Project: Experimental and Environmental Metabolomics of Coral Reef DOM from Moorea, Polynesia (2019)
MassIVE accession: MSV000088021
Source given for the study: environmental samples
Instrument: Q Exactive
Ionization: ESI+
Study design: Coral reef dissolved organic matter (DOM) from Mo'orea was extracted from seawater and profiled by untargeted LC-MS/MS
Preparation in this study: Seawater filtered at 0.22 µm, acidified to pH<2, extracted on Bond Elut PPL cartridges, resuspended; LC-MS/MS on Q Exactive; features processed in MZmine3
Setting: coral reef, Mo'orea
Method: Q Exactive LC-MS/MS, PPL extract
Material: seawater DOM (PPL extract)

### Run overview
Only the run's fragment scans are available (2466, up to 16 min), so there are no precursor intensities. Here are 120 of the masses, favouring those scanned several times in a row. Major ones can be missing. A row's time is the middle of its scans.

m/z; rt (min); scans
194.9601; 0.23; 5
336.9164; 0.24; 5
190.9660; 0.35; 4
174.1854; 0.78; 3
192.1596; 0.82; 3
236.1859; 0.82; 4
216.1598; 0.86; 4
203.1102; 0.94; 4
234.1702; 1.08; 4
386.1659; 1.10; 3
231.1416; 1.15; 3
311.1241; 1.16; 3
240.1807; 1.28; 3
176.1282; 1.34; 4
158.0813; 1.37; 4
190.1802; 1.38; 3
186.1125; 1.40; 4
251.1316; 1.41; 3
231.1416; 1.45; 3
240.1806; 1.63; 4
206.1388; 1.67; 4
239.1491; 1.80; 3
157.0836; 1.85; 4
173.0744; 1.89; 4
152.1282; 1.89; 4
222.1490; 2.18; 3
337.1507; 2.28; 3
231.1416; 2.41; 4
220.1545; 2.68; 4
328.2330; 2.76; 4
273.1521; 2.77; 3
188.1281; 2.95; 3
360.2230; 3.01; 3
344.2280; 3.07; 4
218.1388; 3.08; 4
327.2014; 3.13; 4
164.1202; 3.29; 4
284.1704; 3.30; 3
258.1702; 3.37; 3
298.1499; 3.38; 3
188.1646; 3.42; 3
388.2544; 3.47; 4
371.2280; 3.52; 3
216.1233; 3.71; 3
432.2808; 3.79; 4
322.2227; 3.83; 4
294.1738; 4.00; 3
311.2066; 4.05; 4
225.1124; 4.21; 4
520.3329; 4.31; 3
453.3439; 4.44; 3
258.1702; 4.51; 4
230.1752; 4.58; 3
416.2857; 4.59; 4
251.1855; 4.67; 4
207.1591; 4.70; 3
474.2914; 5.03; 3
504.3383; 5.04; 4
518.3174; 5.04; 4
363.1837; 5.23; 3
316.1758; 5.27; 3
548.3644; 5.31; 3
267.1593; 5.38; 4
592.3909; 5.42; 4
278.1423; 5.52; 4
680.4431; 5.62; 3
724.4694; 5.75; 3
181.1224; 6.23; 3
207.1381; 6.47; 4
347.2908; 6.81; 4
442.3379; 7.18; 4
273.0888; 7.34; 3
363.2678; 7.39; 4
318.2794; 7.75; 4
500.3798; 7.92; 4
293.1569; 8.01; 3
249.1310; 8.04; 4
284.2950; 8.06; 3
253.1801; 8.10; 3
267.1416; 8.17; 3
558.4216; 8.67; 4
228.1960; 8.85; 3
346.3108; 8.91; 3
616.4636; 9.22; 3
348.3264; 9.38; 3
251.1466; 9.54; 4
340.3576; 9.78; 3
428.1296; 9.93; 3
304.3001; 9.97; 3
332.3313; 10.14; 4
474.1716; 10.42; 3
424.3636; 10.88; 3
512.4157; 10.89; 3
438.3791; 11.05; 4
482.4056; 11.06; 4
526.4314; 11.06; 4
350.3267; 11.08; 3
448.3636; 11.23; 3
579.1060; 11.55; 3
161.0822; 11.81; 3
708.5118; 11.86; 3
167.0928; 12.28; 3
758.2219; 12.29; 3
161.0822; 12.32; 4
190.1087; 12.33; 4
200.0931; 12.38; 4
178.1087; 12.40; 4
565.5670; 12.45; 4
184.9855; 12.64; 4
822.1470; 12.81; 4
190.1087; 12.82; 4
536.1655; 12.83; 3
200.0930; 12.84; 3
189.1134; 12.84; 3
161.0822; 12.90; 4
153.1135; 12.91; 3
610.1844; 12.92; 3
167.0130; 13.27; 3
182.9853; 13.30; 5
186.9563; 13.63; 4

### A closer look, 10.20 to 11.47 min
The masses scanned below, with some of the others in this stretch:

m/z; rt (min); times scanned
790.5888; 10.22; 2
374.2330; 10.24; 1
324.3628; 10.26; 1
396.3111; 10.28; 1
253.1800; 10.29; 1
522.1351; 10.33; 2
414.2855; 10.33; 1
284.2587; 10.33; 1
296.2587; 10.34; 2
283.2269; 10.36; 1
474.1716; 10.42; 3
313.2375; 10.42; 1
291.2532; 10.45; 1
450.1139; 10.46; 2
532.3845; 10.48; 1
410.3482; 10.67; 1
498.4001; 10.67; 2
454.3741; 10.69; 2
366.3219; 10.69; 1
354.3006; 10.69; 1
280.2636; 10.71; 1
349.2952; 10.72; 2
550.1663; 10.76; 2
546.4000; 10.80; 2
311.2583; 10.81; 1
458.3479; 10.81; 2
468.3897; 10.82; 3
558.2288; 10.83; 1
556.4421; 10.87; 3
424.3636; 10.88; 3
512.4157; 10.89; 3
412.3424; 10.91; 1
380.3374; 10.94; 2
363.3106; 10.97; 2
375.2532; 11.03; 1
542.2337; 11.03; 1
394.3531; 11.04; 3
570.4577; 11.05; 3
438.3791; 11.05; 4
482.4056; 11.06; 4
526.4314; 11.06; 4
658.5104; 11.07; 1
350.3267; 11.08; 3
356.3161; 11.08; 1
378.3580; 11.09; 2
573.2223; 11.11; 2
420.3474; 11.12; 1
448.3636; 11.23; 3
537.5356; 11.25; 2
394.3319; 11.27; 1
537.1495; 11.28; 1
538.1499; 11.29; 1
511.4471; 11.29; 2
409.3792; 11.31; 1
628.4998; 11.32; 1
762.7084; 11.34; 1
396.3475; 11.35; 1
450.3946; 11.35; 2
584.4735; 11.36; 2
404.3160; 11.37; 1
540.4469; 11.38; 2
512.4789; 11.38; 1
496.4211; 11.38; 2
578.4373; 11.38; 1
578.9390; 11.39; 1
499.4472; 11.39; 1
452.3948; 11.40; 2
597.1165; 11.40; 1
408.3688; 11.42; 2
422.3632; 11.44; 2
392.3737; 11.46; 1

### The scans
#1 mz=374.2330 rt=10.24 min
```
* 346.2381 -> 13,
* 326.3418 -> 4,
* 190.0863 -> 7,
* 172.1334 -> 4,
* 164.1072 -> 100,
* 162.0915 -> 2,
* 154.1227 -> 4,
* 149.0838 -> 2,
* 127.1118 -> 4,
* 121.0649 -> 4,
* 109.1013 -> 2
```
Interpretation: Ion formula probably C22H32NO4+. (p = 0.53).
Fragment ions: 127.1118 C8H15O+; 164.1072 C10H14NO+; 190.0863 C11H12NO2+; 346.2381 C21H32NO3+

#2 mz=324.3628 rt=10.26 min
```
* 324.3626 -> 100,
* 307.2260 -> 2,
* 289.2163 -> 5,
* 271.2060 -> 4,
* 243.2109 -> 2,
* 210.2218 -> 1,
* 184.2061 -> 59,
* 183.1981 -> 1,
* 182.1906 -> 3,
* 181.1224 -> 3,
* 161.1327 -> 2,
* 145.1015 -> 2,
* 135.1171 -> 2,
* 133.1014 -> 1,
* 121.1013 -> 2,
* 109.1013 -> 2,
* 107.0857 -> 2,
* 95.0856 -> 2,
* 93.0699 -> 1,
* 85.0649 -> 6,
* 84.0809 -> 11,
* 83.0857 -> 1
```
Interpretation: C22H46N+; most likely C22H46N as [M]+. No structure assigned. (p = 0.72).
Chance of each structure for C22H46N [M]+: CCCCCCCCC=C[N+](C)(C)CCCCCCCCCC (in silico), p=10%; other, p=90%
Fragment ions: 84.0809 C5H10N+; 182.1906 C12H24N+; 184.2061 C12H26N+; 324.3626 precursor

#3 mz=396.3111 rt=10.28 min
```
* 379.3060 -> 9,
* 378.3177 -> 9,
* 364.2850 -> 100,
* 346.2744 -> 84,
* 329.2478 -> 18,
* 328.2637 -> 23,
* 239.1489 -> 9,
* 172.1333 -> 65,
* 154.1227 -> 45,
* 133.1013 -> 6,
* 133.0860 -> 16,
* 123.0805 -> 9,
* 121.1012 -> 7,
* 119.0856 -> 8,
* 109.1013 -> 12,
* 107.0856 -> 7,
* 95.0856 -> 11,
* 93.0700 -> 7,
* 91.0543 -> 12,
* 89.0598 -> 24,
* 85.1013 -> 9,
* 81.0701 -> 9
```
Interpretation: The ion is C23H42NO4+. (p = 0.99).
Fragment ions: 81.0701 C6H9+; 85.1013 C6H13+; 91.0543 C7H7+; 93.0700 C7H9+; 95.0856 C7H11+; 107.0856 C8H11+; 109.1013 C8H13+; 119.0856 C9H11+; 121.1012 C9H13+; 123.0805 C8H11O+; 133.1013 C10H13+; 154.1227 C9H16NO+; 172.1333 C9H18NO2+; 328.2637 C22H34NO+; 329.2478 C22H33O2+; 346.2744 C22H36NO2+; 364.2850 C22H38NO3+

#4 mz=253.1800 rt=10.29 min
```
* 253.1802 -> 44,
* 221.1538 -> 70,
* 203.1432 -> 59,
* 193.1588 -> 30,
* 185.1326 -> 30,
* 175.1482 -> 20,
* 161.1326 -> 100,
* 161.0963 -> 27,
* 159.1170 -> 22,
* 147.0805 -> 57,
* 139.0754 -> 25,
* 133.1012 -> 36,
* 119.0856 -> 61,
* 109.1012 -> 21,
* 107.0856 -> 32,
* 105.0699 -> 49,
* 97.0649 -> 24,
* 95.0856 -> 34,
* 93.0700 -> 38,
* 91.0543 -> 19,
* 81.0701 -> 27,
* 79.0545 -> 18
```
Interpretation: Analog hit: Terrecyclic Acid | C=C1C(=O)CC2C3CCC(C(=O)O)C12CC3(C)C | [M+H]+ | delta +4.0313 | +H4. Likely C15H24O3, observed as [M+H]+. The link is tentative.
Fragment ions: 93.0700 C7H9+; 95.0856 C7H11+; 105.0699 C8H9+; 107.0856 C8H11+; 109.1012 C8H13+; 119.0856 C9H11+; 133.1012 C10H13+; 159.1170 C12H15+; 161.1326 C12H17+; 175.1482 C13H19+; 185.1326 C14H17+; 193.1588 C13H21O+; 203.1432 C14H19O+; 221.1538 C14H21O2+; 253.1802 precursor

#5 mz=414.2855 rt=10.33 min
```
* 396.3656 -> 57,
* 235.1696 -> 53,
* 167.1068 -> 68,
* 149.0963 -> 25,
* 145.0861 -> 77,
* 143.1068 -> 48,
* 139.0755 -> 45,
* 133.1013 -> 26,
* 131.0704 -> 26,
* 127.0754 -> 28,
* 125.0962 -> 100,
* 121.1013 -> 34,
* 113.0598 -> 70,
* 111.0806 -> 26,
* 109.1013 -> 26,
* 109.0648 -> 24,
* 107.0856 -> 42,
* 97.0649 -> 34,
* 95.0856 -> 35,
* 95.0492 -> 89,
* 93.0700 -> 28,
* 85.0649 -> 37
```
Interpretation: C22H40NO6+; most likely C22H36O6 as [M+NH4]+. No structure assigned. (p = 0.98).
Fragment ions: 85.0649 C5H9O+; 93.0700 C7H9+; 95.0492 C6H7O+; 95.0856 C7H11+; 97.0649 C6H9O+; 107.0856 C8H11+; 109.0648 C7H9O+; 109.1013 C8H13+; 111.0806 C7H11O+; 113.0598 C6H9O2+; 121.1013 C9H13+; 125.0962 C8H13O+; 127.0754 C7H11O2+; 131.0704 C6H11O3+; 133.1013 C10H13+; 139.0755 C8H11O2+; 143.1068 C8H15O2+; 145.0861 C7H13O3+; 149.0963 C10H13O+; 167.1068 C10H15O2+; 235.1696 C15H23O2+

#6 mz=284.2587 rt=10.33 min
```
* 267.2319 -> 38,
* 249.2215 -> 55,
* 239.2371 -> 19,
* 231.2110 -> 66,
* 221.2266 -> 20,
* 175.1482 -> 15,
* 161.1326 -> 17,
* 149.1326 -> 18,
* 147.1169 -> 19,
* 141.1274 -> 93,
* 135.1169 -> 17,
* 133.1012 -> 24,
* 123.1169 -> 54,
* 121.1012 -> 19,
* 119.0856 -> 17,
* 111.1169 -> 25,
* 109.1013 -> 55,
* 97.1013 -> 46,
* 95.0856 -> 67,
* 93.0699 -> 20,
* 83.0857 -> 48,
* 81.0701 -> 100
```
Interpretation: The ion is C17H34NO2+. (p = 1.00).
Fragment ions: 81.0701 C6H9+; 83.0857 C6H11+; 93.0699 C7H9+; 95.0856 C7H11+; 97.1013 C7H13+; 109.1013 C8H13+; 111.1169 C8H15+; 119.0856 C9H11+; 121.1012 C9H13+; 123.1169 C9H15+; 133.1012 C10H13+; 135.1169 C10H15+; 141.1274 C9H17O+; 147.1169 C11H15+; 149.1326 C11H17+; 221.2266 C16H29+; 231.2110 C17H27+; 239.2371 C16H31O+; 249.2215 C17H29O+; 267.2319 C17H31O2+

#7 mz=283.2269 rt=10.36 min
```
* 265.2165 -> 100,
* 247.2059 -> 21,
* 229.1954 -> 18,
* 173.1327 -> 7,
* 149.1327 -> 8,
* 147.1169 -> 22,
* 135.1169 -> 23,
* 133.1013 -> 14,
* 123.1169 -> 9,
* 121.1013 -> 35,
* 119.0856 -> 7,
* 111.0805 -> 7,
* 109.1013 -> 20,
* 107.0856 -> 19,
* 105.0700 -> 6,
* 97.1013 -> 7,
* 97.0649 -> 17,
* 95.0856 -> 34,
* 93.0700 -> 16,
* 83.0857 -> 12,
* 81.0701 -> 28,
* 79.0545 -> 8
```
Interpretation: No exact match. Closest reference: FA 18:2;O ([M+H]+ 297.2424), shifted by -14.0157 (-CH2). Ion C17H31O3+, neutral C17H30O3. Probably one CH2 fewer (demethylated form or lower homolog); the site is not known. Treat the relationship as a lead only.
Fragment ions: 79.0545 C6H7+; 81.0701 C6H9+; 83.0857 C6H11+; 93.0700 C7H9+; 95.0856 C7H11+; 97.0649 C6H9O+; 97.1013 C7H13+; 105.0700 C8H9+; 107.0856 C8H11+; 109.1013 C8H13+; 111.0805 C7H11O+; 119.0856 C9H11+; 121.1013 C9H13+; 123.1169 C9H15+; 133.1013 C10H13+; 135.1169 C10H15+; 147.1169 C11H15+; 149.1327 C11H17+; 229.1954 C17H25+; 247.2059 C17H27O+; 265.2165 C17H29O2+

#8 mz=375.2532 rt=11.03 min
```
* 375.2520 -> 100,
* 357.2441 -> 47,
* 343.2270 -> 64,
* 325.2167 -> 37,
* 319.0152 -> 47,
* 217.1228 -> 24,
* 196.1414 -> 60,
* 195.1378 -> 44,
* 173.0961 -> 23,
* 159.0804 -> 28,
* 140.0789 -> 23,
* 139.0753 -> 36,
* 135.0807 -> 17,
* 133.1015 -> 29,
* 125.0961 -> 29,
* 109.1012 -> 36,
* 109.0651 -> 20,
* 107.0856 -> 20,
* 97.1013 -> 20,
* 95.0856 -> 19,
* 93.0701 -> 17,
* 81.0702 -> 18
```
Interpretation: The ion is C23H35O4+. (p = 0.98).
Fragment ions: 81.0702 C6H9+; 93.0701 C7H9+; 95.0856 C7H11+; 97.1013 C7H13+; 107.0856 C8H11+; 109.0651 C7H9O+; 109.1012 C8H13+; 125.0961 C8H13O+; 133.1015 C10H13+; 135.0807 C9H11O+; 139.0753 C8H11O2+; 159.0804 C11H11O+; 173.0961 C12H13O+; 195.1378 C12H19O2+; 217.1228 C14H17O2+; 325.2167 C22H29O2+; 343.2270 C22H31O3+; 375.2520 precursor

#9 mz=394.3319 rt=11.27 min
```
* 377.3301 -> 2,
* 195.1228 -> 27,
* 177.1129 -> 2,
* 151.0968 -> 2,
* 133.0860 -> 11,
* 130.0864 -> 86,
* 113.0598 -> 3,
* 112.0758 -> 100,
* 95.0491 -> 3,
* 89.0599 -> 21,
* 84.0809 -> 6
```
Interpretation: C24H44NO3+; most likely C24H43NO3 as [M+H]+. No structure assigned. (p = 0.85).
Fragment ions: 84.0809 C5H10N+; 112.0758 C6H10NO+; 130.0864 C6H12NO2+

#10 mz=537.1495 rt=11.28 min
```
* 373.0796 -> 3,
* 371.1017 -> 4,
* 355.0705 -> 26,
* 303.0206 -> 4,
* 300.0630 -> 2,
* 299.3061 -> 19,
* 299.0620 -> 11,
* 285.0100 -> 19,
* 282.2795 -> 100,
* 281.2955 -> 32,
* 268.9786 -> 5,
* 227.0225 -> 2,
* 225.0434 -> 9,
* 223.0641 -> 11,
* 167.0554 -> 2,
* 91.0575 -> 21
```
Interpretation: Reads as siloxane background ion. (p = 0.95)

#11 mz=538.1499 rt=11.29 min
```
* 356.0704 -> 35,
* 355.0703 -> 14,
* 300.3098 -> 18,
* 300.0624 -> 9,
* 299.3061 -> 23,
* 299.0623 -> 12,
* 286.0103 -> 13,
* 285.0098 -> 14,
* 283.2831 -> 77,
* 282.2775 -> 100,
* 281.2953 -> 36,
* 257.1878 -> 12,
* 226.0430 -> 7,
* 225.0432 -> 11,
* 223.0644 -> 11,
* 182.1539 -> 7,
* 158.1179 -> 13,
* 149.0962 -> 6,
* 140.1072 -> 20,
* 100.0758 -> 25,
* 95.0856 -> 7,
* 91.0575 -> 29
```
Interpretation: By mass alone: 158.1179 C8H16NO2+, 149.0962 C10H13O+, 140.1072 C8H14NO+, 100.0758 C5H10NO+, 95.0856 C7H11+.

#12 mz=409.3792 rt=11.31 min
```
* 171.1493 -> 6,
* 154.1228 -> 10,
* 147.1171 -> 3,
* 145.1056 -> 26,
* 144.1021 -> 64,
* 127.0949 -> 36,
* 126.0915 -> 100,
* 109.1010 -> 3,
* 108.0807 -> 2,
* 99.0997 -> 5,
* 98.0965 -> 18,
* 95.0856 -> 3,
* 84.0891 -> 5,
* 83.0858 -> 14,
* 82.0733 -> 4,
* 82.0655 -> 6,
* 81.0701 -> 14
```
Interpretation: C25H49N2O2+; most likely C25H48N2O2 as [M+H]+. No structure assigned. This scan alone may not settle the call. (p = 0.88).
Fragment ions: 81.0701 C6H9+; 82.0655 C5H8N+; 83.0858 C6H11+; 98.0965 C6H12N+; 126.0915 C7H12NO+; 144.1021 C7H14NO2+; 154.1228 C9H16NO+; 171.1493 C9H19N2O+

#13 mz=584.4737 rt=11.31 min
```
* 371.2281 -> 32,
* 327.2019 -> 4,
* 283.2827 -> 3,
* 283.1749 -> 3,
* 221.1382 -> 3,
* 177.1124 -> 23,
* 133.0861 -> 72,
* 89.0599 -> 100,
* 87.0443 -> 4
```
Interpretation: Tentatively CCCCCCCCCCCCCCOCCOCCOCCOCCOCCOCCOCCOCCO or a related isomer (C30H62O9, [M+NH4]+). (p = 0.60).
Fragment ions: 87.0443 C4H7O2+; 89.0599 C4H9O2+; 133.0861 C6H13O3+; 177.1124 C8H17O4+; 327.2019 C14H31O8+; 371.2281 C16H35O9+

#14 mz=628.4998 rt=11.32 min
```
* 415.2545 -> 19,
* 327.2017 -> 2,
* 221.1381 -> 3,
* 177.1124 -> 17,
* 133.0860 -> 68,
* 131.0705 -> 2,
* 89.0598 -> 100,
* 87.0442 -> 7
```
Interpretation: Tentatively CCCCCCCCCCCCCCOCCOCCOCCOCCOCCOCCOCCOCCOCCO or a related isomer (C32H66O10, [M+NH4]+). (p = 0.66). Class: Organooxygen compounds.
Fragment ions: 87.0442 C4H7O2+; 89.0598 C4H9O2+; 133.0860 C6H13O3+; 177.1124 C8H17O4+; 415.2545 C18H39O10+

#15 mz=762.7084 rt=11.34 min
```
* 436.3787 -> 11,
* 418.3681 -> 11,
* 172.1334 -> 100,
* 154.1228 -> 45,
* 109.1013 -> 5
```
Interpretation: By mass alone: 172.1334 C9H18NO2+, 154.1228 C9H16NO+, 109.1013 C8H13+.

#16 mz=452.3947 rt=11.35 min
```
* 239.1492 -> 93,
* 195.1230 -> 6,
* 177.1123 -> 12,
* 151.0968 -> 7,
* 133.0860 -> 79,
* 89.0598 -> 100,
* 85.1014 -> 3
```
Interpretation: [M+NH4]+ of C24H50O6; probably CCCCCCCCCCCCCCOCCOCCOCCOCCOCCO or a near isomer. (p = 0.75).
Fragment ions: 151.0968 C6H15O4+; 195.1230 C8H19O5+; 239.1492 C10H23O6+

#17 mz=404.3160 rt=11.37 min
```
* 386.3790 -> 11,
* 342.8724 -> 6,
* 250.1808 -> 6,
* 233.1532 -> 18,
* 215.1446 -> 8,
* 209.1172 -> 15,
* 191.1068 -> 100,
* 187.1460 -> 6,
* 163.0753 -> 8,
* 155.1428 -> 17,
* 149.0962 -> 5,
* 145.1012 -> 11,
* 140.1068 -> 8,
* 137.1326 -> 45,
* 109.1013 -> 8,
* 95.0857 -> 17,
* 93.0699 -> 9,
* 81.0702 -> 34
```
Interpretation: The ion is C25H42NO3+. (p = 0.96).
Fragment ions: 81.0702 C6H9+; 93.0699 C7H9+; 95.0857 C7H11+; 109.1013 C8H13+; 137.1326 C10H17+; 145.1012 C11H13+; 149.0962 C10H13O+; 155.1428 C10H19O+; 163.0753 C10H11O2+; 191.1068 C12H15O2+; 209.1172 C12H17O3+; 233.1532 C15H21O2+; 250.1808 C15H24NO2+

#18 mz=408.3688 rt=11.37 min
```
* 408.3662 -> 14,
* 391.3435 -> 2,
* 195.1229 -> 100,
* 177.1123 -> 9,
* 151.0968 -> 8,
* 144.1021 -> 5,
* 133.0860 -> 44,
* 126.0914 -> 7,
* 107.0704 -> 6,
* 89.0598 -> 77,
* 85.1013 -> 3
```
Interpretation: Tentatively 2-[2-[2-(2-tetradecoxyethoxy)ethoxy]ethoxy]ethanol, CCCCCCCCCCCCCCOCCOCCOCCOCCO or a related isomer (C22H46O5, [M+NH4]+). (p = 0.64). Class: Organooxygen compounds.
Fragment ions: 107.0704 C4H11O3+; 151.0968 C6H15O4+; 195.1229 C8H19O5+; 408.3662 precursor

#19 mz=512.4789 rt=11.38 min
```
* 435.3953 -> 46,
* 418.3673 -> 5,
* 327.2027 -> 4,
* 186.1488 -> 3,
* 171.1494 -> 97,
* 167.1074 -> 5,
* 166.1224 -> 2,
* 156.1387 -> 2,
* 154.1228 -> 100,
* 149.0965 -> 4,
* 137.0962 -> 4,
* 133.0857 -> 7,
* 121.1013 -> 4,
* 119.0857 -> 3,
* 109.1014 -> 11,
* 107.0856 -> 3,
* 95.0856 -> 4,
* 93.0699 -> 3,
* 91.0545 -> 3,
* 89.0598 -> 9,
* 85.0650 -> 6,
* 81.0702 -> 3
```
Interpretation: Candidate ion formulas, none certain: C30H62N3O3+, score 0.53. The first would be C30H61N3O3 as [M+H]+. If C30H62N3O3+: peaks explained: 435.3953 C27H51N2O2+, 171.1494 C9H19N2O+, 167.1074 C10H15O2+, 154.1228 C9H16NO+, 109.1014 C8H13+, 95.0856 C7H11+, 85.0650 C5H9O+.

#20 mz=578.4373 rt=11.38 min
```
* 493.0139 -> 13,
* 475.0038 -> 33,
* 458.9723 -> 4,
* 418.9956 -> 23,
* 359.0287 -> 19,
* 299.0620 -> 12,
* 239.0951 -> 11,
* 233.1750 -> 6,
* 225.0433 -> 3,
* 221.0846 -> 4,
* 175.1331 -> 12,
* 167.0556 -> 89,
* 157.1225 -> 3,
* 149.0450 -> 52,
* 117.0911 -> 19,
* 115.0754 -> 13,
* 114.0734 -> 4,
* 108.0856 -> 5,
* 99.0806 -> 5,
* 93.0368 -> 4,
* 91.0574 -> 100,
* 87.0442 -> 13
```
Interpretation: By mass alone: 149.0450 C5H9O5+, 117.0911 C6H13O2+, 115.0754 C6H11O2+, 87.0442 C4H7O2+.

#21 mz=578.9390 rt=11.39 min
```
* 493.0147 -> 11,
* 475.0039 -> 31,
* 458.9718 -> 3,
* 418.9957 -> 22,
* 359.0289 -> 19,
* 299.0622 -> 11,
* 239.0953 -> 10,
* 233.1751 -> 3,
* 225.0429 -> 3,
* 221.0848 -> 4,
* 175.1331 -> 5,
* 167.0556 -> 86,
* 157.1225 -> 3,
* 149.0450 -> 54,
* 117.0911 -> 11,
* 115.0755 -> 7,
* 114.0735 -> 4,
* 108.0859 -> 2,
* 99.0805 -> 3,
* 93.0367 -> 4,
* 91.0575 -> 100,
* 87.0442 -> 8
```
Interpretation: By mass alone: 149.0450 C5H9O5+, 117.0911 C6H13O2+, 115.0755 C6H11O2+, 87.0442 C4H7O2+.

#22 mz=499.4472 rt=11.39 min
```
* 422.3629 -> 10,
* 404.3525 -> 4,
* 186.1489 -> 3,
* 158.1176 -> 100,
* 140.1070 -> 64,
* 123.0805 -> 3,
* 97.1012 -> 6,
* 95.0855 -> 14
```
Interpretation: Ion formula probably C29H59N2O4+. (p = 0.85).
Fragment ions: 95.0855 C7H11+; 97.1012 C7H13+; 140.1070 C8H14NO+; 158.1176 C8H16NO2+; 404.3525 C26H46NO2+; 422.3629 C26H48NO3+

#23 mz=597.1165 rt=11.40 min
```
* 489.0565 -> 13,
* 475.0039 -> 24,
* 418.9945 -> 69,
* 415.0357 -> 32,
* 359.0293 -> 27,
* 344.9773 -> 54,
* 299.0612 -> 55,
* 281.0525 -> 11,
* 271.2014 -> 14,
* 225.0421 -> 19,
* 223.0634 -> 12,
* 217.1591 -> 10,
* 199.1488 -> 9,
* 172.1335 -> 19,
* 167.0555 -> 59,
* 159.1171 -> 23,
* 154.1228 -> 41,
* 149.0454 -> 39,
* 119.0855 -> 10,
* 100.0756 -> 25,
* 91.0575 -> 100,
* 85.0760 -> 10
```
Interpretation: The ion at 299.0612 would be the monomer if this is a proton-bound dimer. By mass alone: 172.1335 C9H18NO2+, 159.1171 C12H15+, 154.1228 C9H16NO+, 119.0855 C9H11+, 100.0756 C5H10NO+, 85.0760 C4H9N2+.

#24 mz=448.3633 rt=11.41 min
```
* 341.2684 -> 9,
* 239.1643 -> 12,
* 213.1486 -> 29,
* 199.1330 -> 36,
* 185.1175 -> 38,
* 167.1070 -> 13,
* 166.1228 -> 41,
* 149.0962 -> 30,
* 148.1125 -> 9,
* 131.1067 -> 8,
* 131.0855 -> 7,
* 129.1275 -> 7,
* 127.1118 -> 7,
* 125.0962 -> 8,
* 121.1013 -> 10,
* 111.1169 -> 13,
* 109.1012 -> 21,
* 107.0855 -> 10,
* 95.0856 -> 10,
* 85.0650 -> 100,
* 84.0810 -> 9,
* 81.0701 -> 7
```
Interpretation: Ion formula probably C24H50NO6+. This scan alone may not settle the call. (p = 0.87).
Fragment ions: 81.0701 C6H9+; 85.0650 C5H9O+; 95.0856 C7H11+; 107.0855 C8H11+; 109.1012 C8H13+; 111.1169 C8H15+; 121.1013 C9H13+; 125.0962 C8H13O+; 127.1118 C8H15O+; 129.1275 C8H17O+; 131.0855 C10H11+; 131.1067 C7H15O2+; 149.0962 C10H13O+; 166.1228 C10H16NO+; 167.1070 C10H15O2+; 185.1175 C10H17O3+; 199.1330 C11H19O3+; 213.1486 C12H21O3+; 239.1643 C14H23O3+

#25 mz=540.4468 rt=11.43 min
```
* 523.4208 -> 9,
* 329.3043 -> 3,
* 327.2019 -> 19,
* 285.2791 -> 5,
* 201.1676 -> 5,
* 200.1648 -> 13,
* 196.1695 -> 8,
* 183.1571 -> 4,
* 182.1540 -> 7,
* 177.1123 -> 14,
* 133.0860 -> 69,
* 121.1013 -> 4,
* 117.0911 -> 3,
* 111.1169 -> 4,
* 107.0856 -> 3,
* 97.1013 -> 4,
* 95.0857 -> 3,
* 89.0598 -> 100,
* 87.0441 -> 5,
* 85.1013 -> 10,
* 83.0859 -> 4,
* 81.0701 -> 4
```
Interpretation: Tentatively CCCCCCCCCCCCCCOCCOCCOCCOCCOCCOCCOCCO or a related isomer (C28H58O8, [M+NH4]+). (p = 0.56). Class: Organooxygen compounds.
Fragment ions: 83.0859 C6H11+; 85.1013 C6H13+; 87.0441 C4H7O2+; 97.1013 C7H13+; 182.1540 C11H20NO+; 196.1695 C12H22NO+; 200.1648 C11H22NO2+; 285.2791 C18H37O2+; 327.2019 C14H31O8+; 523.4208 C28H59O8+

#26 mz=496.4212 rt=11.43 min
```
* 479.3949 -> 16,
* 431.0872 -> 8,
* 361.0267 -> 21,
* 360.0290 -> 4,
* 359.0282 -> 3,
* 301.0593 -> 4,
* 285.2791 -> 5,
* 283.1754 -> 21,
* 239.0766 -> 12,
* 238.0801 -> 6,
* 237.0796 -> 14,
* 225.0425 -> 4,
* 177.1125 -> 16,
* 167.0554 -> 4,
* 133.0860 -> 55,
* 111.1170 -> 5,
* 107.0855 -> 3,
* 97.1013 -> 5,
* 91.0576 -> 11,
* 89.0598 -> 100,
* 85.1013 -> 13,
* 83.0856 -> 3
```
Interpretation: Ion formula probably C26H58NO7+. (p = 0.78).
Chance of each structure for C26H54O7 [M+NH4]+: 3,6,9,12,15,18-Hexaoxadotriacontan-1-ol, CCCCCCCCCCCCCCOCCOCCOCCOCCOCCOCCO, p=38%; other, p=62%
Fragment ions: 85.1013 C6H13+; 97.1013 C7H13+; 111.1170 C8H15+; 167.0554 C5H11O6+; 283.1754 C12H27O7+; 479.3949 C26H55O7+

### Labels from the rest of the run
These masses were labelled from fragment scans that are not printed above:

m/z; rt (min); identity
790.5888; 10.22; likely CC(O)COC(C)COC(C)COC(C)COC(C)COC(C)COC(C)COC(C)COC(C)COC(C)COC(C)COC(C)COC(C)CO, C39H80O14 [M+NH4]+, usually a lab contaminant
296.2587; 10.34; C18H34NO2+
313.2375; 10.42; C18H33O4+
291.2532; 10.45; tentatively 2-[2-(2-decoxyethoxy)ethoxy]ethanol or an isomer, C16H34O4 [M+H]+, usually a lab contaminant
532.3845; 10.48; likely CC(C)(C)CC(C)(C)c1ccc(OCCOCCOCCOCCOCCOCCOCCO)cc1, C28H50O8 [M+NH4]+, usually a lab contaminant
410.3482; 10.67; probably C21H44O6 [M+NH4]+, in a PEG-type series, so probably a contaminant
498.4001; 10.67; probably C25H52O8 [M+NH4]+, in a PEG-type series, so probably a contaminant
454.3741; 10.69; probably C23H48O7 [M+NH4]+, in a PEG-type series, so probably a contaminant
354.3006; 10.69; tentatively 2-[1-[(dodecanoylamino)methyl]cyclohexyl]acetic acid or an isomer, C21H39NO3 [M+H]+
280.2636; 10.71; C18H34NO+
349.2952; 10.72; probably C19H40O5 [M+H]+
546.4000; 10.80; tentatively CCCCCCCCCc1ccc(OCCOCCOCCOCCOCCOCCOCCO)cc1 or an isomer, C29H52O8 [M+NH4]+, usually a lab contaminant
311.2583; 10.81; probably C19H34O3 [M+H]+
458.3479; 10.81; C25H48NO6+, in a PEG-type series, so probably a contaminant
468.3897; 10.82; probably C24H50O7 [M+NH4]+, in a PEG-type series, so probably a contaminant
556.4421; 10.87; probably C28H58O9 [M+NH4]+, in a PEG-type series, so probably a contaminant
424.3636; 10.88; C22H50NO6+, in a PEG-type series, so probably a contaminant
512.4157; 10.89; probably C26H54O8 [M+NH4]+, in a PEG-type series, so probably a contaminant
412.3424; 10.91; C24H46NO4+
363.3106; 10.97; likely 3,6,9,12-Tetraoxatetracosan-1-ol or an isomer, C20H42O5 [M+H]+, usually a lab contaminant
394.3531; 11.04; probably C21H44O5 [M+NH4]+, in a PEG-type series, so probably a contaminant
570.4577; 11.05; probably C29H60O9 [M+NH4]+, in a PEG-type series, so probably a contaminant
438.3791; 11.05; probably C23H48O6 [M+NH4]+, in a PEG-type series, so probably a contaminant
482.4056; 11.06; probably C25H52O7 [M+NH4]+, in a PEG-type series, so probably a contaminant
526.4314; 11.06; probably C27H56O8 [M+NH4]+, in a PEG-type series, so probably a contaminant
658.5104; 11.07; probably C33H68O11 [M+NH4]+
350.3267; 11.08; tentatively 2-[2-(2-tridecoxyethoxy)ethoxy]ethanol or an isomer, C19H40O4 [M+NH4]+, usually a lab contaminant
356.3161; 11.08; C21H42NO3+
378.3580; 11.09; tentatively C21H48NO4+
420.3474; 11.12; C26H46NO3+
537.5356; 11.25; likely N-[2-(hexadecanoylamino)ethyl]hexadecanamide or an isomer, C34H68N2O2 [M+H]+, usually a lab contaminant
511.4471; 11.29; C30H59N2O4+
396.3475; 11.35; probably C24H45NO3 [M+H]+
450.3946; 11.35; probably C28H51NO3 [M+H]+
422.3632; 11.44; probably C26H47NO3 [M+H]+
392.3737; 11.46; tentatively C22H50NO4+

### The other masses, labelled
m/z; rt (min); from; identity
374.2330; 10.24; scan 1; tentatively C22H32NO4+
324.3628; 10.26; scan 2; probably C22H46N [M]+
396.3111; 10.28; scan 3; C23H42NO4+
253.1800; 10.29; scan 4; probably C15H24O3 [M+H]+
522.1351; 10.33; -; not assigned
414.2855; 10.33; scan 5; probably C22H36O6 [M+NH4]+
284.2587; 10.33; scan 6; C17H34NO2+
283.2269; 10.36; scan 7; probably C17H30O3 [M+H]+
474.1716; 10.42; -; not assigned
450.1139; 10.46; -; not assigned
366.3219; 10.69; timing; probably [M+NH4]+ of the molecule that gives 349.2952 (C19H40O5)
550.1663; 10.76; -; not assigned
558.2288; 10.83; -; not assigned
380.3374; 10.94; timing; probably [M+NH4]+ of the molecule that gives 363.3106 (likely 3,6,9,12-Tetraoxatetracosan-1-ol or an isomer), usually a lab contaminant
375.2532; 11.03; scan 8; C23H35O4+
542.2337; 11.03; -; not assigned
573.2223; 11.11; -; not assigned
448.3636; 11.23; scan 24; tentatively C24H50NO6+
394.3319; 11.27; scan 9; probably C24H43NO3 [M+H]+
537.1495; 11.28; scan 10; probably a siloxane background ion
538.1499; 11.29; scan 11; not assigned
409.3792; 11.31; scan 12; probably C25H48N2O2 [M+H]+
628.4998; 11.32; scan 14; tentatively CCCCCCCCCCCCCCOCCOCCOCCOCCOCCOCCOCCOCCOCCO or an isomer, C32H66O10 [M+NH4]+, usually a lab contaminant
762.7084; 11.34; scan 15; not assigned
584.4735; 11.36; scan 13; tentatively CCCCCCCCCCCCCCOCCOCCOCCOCCOCCOCCOCCOCCO or an isomer, C30H62O9 [M+NH4]+, usually a lab contaminant
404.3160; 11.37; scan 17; C25H42NO3+
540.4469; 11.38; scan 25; tentatively CCCCCCCCCCCCCCOCCOCCOCCOCCOCCOCCOCCO or an isomer, C28H58O8 [M+NH4]+, usually a lab contaminant
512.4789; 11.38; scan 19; not assigned
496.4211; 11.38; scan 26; tentatively C26H58NO7+, in a PEG-type series, so probably a contaminant
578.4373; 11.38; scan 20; not assigned
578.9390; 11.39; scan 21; not assigned
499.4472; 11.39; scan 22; tentatively C29H59N2O4+
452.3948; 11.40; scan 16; likely CCCCCCCCCCCCCCOCCOCCOCCOCCOCCO or an isomer, C24H50O6 [M+NH4]+, usually a lab contaminant
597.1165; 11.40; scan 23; not assigned
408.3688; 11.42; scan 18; tentatively 2-[2-[2-(2-tetradecoxyethoxy)ethoxy]ethoxy]ethanol or an isomer, C22H46O5 [M+NH4]+, usually a lab contaminant

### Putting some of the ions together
- At 10.72 min, 2 masses probably come from one molecule, C19H40O5: 349.2952 [M+H]+ and 366.3219 [M+NH4]+.
- At 10.97 min, 2 masses probably come from one molecule, likely 3,6,9,12-Tetraoxatetracosan-1-ol or an isomer (C20H42O5), usually a lab contaminant: 363.3106 [M+H]+ and 380.3374 [M+NH4]+.